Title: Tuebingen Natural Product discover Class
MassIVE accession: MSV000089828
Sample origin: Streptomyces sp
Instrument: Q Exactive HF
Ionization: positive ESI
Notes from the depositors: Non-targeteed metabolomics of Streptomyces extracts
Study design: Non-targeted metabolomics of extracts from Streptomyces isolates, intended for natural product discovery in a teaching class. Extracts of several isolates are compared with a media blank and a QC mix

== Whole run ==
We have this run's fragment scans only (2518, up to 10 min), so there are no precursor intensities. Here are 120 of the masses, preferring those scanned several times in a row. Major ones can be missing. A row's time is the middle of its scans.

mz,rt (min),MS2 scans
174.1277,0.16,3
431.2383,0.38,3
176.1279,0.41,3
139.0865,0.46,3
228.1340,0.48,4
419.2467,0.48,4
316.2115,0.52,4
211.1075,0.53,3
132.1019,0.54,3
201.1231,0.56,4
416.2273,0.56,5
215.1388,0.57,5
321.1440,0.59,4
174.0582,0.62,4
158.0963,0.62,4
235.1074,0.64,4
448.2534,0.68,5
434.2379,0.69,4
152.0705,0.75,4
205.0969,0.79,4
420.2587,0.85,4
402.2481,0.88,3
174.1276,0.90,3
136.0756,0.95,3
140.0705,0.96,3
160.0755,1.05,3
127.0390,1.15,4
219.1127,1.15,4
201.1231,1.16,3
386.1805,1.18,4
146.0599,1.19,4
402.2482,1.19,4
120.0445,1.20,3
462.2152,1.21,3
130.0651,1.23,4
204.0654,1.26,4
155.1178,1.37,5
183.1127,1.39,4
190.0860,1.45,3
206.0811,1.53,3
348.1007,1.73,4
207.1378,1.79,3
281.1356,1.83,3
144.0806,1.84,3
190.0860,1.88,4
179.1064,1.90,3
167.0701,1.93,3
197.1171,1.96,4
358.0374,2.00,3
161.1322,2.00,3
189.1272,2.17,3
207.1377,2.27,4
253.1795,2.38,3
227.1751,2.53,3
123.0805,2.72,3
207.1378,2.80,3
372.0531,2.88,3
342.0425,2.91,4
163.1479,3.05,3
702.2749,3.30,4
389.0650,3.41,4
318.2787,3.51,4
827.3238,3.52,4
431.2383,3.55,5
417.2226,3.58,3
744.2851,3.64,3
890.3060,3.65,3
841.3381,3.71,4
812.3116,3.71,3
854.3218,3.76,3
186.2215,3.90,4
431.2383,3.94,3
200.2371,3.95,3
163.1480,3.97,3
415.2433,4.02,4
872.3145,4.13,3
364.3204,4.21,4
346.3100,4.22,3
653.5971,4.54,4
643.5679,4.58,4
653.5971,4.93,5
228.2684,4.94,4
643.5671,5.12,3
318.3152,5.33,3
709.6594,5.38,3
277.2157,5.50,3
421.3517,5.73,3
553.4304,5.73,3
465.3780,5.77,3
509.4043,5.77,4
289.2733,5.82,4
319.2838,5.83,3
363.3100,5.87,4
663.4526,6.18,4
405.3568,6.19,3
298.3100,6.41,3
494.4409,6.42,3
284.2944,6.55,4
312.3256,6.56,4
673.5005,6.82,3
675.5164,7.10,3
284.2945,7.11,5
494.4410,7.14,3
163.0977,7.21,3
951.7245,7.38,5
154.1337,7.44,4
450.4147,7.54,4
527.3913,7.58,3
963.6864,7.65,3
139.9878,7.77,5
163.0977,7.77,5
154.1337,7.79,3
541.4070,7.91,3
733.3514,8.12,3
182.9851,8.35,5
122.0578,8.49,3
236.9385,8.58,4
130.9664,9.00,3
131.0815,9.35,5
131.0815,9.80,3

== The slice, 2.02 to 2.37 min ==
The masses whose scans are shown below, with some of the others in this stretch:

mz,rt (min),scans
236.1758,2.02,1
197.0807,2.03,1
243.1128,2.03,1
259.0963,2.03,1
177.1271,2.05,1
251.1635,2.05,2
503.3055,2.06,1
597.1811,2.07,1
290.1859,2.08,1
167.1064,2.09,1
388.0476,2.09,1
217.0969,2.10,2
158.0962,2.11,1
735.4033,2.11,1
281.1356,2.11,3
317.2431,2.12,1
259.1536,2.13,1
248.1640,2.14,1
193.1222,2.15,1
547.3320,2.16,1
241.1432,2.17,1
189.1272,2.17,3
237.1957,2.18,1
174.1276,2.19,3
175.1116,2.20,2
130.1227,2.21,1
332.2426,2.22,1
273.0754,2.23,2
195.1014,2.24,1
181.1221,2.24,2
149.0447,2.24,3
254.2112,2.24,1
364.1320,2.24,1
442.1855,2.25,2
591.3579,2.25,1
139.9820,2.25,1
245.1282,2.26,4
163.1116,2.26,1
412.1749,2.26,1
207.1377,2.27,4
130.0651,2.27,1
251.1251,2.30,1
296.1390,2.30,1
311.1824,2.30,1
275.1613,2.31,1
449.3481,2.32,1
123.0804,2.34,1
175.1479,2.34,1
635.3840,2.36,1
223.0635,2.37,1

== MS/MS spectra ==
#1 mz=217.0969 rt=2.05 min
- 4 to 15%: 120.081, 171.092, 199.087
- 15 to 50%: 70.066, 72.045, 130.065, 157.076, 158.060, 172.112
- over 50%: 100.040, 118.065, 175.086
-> Tentatively N-Acetyl-beta-oxotryptamine, CC(=O)NCC(=O)c1c[nH]c2ccccc12 (C12H12N2O2, [M+H]+).
Chance of each structure for C12H12N2O2 [M+H]+: 0.70 N-Acetyl-beta-oxotryptamine, CC(=O)NCC(=O)c1c[nH]c2ccccc12 | 0.04 N-[(1S)-1-(1H-indol-3-yl)-2-oxoethyl]acetamide, CC(=O)NC(C=O)c1c[nH]c2ccccc12 | 0.26 other
Peak assignments: 199.087 C12H11N2O+ | 175.086 C10H11N2O+ | 171.092 C11H11N2+ | 158.060 C10H8NO+ | 157.076 C10H9N2+ | 130.065 C9H8N+ | 120.081 C8H10N+ | 118.065 C8H8N+ | 100.040 C4H6NO2+ | 72.045 C3H6NO+ | 70.066 C4H8N+

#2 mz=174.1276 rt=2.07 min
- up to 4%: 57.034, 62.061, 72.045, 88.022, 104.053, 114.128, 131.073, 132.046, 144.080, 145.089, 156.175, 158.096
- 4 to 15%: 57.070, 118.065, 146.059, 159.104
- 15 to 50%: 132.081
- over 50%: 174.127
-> Ion C12H16N+, likely [M+H]+ of C12H15N; structure open.
Chance of each structure for C12H15N [M+H]+: 0.23 2,2,4-Trimethyl-1,2-dihydroquinoline, CC1=CC(C)(C)Nc2ccccc21 | 0.77 other
Peak assignments: 174.127 C12H16N+ precursor | 159.104 C11H13N+• | 158.096 C11H12N+ | 145.089 C10H11N+• | 144.080 C10H10N+ | 132.081 C9H10N+ | 118.065 C8H8N+ | 57.070 C4H9+

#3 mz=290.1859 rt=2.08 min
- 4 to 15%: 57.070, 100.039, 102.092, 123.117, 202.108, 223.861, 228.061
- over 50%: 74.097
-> Ion formula probably C16H24N3O2+. This ion alone may not settle the call.
Peak assignments: 123.117 C9H15+ | 102.092 C5H12NO+ | 100.039 C4H6NO2+ | 74.097 C4H12N+ | 57.070 C4H9+

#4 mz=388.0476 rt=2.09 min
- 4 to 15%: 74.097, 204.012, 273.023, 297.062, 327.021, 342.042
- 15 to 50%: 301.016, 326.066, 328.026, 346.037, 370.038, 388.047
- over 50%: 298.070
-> Precursor loses H2O to 370.038, C2H2O to 346.037, C2H4O2 to 328.026. Low-mass fragments fit 74.097 C4H12N+. Ranked ion formulas (unconfirmed): C10H18N3O9S2+, score 0.31. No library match.

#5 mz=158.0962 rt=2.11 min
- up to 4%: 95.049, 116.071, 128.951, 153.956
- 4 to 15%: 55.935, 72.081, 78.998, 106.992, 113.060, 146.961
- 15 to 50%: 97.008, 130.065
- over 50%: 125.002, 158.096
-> Ion formula probably C11H12N+. May be an in-source fragment.

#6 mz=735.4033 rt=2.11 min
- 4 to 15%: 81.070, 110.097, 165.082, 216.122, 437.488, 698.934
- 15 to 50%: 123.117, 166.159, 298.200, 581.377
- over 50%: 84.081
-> Low-mass fragments fit 166.159 C11H20N+, 123.117 C9H15+, 110.097 C7H12N+, 84.081 C5H10N+, 81.070 C6H9+. Possible markers: 84.081 (lysine or pipecolate immonium). Formula: undetermined. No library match.

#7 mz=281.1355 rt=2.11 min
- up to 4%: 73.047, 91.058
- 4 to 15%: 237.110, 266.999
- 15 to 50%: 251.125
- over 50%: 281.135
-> Precursor loses CH2O to 251.125. Formula: undetermined. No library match.

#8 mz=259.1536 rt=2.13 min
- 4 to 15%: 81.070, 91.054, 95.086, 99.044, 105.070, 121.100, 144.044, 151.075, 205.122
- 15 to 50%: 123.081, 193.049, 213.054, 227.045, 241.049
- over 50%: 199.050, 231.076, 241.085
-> Composition C13H23O5+; not identified further. This ion alone may not settle the call. Some main peaks are unassigned, so the spectrum may be mixed.

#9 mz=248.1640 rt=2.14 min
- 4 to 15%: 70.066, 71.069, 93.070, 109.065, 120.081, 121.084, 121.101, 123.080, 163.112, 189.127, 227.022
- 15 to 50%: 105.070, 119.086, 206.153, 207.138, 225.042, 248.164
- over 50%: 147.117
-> Ion formula probably C15H22NO2+.
Peak assignments: 248.164 C15H22NO2+ precursor | 207.138 C13H19O2+ | 206.153 C13H20NO+ | 189.127 C13H17O+ | 163.112 C11H15O+ | 147.117 C11H15+ | 123.080 C8H11O+ | 121.101 C9H13+ | 120.081 C8H10N+ | 119.086 C9H11+ | 109.065 C7H9O+ | 105.070 C8H9+ | 93.070 C7H9+ | 70.066 C4H8N+

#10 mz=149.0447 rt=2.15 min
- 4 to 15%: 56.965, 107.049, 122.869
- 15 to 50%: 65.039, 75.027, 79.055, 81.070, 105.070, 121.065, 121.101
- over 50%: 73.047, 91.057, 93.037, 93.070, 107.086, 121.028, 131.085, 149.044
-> Low-mass fragments fit 79.055 C6H7+. Formula: undetermined. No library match.

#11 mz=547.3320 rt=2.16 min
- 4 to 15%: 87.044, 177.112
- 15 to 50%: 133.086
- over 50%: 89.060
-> [M+H]+ of C24H50O13, probably dodecaethylene glycol, OCCOCCOCCOCCOCCOCCOCCOCCOCCOCCOCCOCCO.
Chance of each structure for C24H50O13 [M+H]+: 0.84 dodecaethylene glycol, OCCOCCOCCOCCOCCOCCOCCOCCOCCOCCOCCOCCO | 0.16 other
Peak assignments: 177.112 C8H17O4+ (piece *CCOCCOCCOCCO) | 133.086 C6H13O3+ (piece *CCOCCOCCO) | 89.060 C4H9O2+ (piece *CCOCCO) | 87.044 C4H7O2+

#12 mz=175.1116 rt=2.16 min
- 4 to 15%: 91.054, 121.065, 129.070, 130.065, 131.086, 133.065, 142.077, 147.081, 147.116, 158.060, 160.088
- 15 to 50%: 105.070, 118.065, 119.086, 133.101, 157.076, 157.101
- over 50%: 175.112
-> Composition C12H15O+; not identified further.
Peak assignments: 175.112 C12H15O+ precursor | 160.088 C11H12O+• | 157.101 C12H13+ | 147.116 C11H15+ | 147.081 C10H11O+ | 142.077 C11H10+• | 133.101 C10H13+ | 133.065 C9H9O+ | 131.086 C10H11+ | 129.070 C10H9+ | 121.065 C8H9O+ | 119.086 C9H11+ | 105.070 C8H9+ | 91.054 C7H7+

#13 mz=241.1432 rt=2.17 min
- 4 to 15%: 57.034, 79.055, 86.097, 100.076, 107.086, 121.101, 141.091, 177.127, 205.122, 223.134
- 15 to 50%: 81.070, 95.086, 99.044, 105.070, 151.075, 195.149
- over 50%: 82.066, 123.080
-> Precursor loses C6H10O4 to 95.086. Low-mass fragments fit 141.091 C8H13O2+, 123.080 C8H11O+, 121.101 C9H13+, 107.086 C8H11+, 105.070 C8H9+, 99.044 C5H7O2+, 95.086 C7H11+, 86.097 C5H12N+, 82.066 C5H8N+, 81.070 C6H9+, 79.055 C6H7+. Formula: undetermined. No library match.

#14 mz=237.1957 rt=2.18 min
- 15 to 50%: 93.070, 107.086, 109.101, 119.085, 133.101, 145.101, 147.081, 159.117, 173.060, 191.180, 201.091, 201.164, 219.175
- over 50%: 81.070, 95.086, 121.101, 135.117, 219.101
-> Low-mass fragments fit 135.117 C10H15+, 133.101 C10H13+, 121.101 C9H13+, 109.101 C8H13+, 107.086 C8H11+, 95.086 C7H11+, 93.070 C7H9+, 81.070 C6H9+. Ranked ion formulas (unconfirmed): C14H25N2O+, score 0.43. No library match.

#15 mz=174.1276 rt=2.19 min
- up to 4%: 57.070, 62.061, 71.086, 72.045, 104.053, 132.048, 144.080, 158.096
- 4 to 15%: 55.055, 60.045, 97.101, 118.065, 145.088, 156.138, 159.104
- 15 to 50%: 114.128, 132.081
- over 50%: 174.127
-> Composition C12H16N+; not identified further.
Chance of each structure for C12H15N [M+H]+: 0.24 2,2,4-Trimethyl-1,2-dihydroquinoline, CC1=CC(C)(C)Nc2ccccc21 | 0.03 3-(2-methylpropyl)-1H-indole, CC(C)Cc1c[nH]c2ccccc12 | 0.73 other
Peak assignments: 174.127 C12H16N+ precursor | 159.104 C11H13N+• | 158.096 C11H12N+ | 145.088 C10H11N+• | 144.080 C10H10N+ | 132.081 C9H10N+ | 118.065 C8H8N+ | 97.101 C7H13+ | 71.086 C5H11+ | 57.070 C4H9+ | 55.055 C4H7+

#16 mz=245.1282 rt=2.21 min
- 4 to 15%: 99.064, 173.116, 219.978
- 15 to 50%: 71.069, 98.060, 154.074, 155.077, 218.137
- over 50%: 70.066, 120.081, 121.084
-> [M+H]+ of C14H16N2O2; probably cyclo(L-Phe-D-Pro), O=C1NC(Cc2ccccc2)C(=O)N2CCCC12 or a near isomer.
Peak assignments: 154.074 C7H10N2O2+• | 120.081 C8H10N+ | 98.060 C5H8NO+ | 70.066 C4H8N+

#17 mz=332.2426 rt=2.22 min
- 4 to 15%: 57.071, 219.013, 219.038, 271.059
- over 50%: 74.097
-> Ion formula probably C17H34NO5+.
Peak assignments: 74.097 C4H12N+ | 57.071 C4H9+

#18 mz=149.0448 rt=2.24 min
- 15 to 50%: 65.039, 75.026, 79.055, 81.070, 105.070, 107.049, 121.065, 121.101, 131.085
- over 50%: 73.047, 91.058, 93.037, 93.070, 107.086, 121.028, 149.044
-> Low-mass fragments fit 79.055 C6H7+. Formula: undetermined. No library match.

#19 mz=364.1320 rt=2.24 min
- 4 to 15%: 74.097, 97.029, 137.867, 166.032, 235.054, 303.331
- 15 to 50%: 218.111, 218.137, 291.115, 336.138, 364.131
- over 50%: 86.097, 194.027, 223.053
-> Precursor loses CO to 336.138. Ranked ion formulas (unconfirmed): C17H22N3O4S+, score 0.84. The first would be C17H21N3O4S as [M+H]+. Assuming C17H22N3O4S+: peaks explained: 336.138 C16H22N3O3S+, 235.054 C11H11N2O2S+, 223.053 C10H11N2O2S+, 194.027 C9H8NO2S+, 166.032 C8H8NOS+, 97.029 C5H5O2+, 86.097 C5H12N+, 74.097 C4H12N+. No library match.

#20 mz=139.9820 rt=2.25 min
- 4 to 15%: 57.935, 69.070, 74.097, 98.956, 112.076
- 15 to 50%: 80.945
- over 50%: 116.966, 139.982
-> Formula: undetermined. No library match.

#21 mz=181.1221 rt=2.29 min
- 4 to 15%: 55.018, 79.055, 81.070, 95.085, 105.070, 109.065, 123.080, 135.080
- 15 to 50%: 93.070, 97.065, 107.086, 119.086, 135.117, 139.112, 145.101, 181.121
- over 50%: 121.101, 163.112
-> Composition C11H17O2+; not identified further.
Peak assignments: 181.121 C11H17O2+ precursor | 163.112 C11H15O+ | 145.101 C11H13+ | 139.112 C9H15O+ | 135.117 C10H15+ | 135.080 C9H11O+ | 123.080 C8H11O+ | 121.101 C9H13+ | 119.086 C9H11+ | 109.065 C7H9O+ | 107.086 C8H11+ | 105.070 C8H9+ | 97.065 C6H9O+ | 95.085 C7H11+ | 93.070 C7H9+ | 81.070 C6H9+ | 79.055 C6H7+ | 55.018 C3H3O+

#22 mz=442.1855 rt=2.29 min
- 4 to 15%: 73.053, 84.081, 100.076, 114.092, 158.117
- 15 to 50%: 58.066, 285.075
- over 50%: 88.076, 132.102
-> Ion C24H28NO7+, likely [M+H]+ of C24H27NO7; structure open.
Peak assignments: 285.075 C16H13O5+ | 158.117 C8H16NO2+ | 132.102 C6H14NO2+ | 114.092 C6H12NO+ | 100.076 C5H10NO+ | 88.076 C4H10NO+ | 84.081 C5H10N+ | 58.066 C3H8N+

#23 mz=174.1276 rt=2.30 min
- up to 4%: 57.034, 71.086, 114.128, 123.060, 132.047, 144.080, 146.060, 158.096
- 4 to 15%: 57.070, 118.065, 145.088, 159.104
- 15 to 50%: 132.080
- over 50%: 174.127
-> [M+H]+ of C12H15N, probably 2,2,4-Trimethyl-1,2-dihydroquinoline, CC1=CC(C)(C)Nc2ccccc21.
Chance of each structure for C12H15N [M+H]+: 0.75 2,2,4-Trimethyl-1,2-dihydroquinoline, CC1=CC(C)(C)Nc2ccccc21 | 0.25 other
Peak assignments: 174.127 C12H16N+ precursor | 159.104 C11H13N+• | 158.096 C11H12N+ | 145.088 C10H11N+• | 144.080 C10H10N+ | 132.080 C9H10N+ | 118.065 C8H8N+ | 71.086 C5H11+ | 57.070 C4H9+

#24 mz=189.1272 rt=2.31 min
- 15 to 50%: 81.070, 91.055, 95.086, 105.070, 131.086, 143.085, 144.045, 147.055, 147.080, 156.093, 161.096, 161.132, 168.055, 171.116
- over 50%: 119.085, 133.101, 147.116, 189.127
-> Composition C13H17O+; not identified further.
Peak assignments: 189.127 C13H17O+ precursor | 171.116 C13H15+ | 161.132 C12H17+ | 161.096 C11H13O+ | 156.093 C12H12+• | 147.116 C11H15+ | 147.080 C10H11O+ | 143.085 C11H11+ | 133.101 C10H13+ | 131.086 C10H11+ | 119.085 C9H11+ | 105.070 C8H9+ | 95.086 C7H11+ | 91.055 C7H7+ | 81.070 C6H9+

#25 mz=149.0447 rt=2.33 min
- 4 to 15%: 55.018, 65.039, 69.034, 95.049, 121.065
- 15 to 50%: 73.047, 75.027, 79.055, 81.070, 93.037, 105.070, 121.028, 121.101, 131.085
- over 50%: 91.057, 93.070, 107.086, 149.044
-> Low-mass fragments fit 95.049 C6H7O+, 79.055 C6H7+, 69.034 C4H5O+. Formula: undetermined. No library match.

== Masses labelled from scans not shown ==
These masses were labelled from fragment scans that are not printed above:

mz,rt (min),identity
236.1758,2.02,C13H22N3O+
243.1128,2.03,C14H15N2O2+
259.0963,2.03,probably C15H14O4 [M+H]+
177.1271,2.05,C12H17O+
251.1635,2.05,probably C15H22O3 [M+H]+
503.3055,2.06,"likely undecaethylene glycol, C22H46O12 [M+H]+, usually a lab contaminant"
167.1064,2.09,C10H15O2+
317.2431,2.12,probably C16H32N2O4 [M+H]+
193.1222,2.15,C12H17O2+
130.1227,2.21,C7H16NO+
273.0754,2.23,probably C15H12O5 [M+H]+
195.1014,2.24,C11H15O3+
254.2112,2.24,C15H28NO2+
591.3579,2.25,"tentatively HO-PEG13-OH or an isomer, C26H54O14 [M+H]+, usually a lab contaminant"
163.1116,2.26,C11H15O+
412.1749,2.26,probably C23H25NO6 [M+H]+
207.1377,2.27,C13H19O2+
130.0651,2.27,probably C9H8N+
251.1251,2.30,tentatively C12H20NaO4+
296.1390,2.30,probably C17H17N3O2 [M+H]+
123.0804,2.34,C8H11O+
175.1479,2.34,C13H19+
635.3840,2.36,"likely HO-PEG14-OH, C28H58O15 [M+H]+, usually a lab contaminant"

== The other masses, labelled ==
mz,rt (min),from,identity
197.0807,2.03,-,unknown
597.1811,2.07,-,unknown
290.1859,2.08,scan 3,tentatively C16H24N3O2+
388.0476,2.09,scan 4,unknown
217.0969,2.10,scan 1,"tentatively N-Acetyl-beta-oxotryptamine, C12H12N2O2 [M+H]+"
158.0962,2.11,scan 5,tentatively C11H12N+
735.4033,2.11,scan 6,unknown
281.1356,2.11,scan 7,unknown
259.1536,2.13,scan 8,probably C13H23O5+ (the spectrum may be mixed)
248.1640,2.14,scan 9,tentatively C15H22NO2+
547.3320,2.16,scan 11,"likely dodecaethylene glycol, C24H50O13 [M+H]+, usually a lab contaminant"
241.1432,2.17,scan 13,unknown
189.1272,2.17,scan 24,C13H17O+
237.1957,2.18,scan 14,unknown
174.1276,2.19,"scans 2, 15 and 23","likely 2,2,4-Trimethyl-1,2-dihydroquinoline, C12H15N [M+H]+, usually a lab contaminant"
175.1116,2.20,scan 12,C12H15O+
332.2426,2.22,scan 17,tentatively C17H34NO5+
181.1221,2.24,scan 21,C11H17O2+
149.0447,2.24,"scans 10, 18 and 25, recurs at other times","unknown (perhaps background, or a peak's tail)"
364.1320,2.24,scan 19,unknown
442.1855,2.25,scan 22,probably C24H27NO7 [M+H]+
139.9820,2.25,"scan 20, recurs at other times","unknown (perhaps background, or a peak's tail)"
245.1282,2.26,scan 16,"likely cyclo(L-Phe-D-Pro) or an isomer, C14H16N2O2 [M+H]+"
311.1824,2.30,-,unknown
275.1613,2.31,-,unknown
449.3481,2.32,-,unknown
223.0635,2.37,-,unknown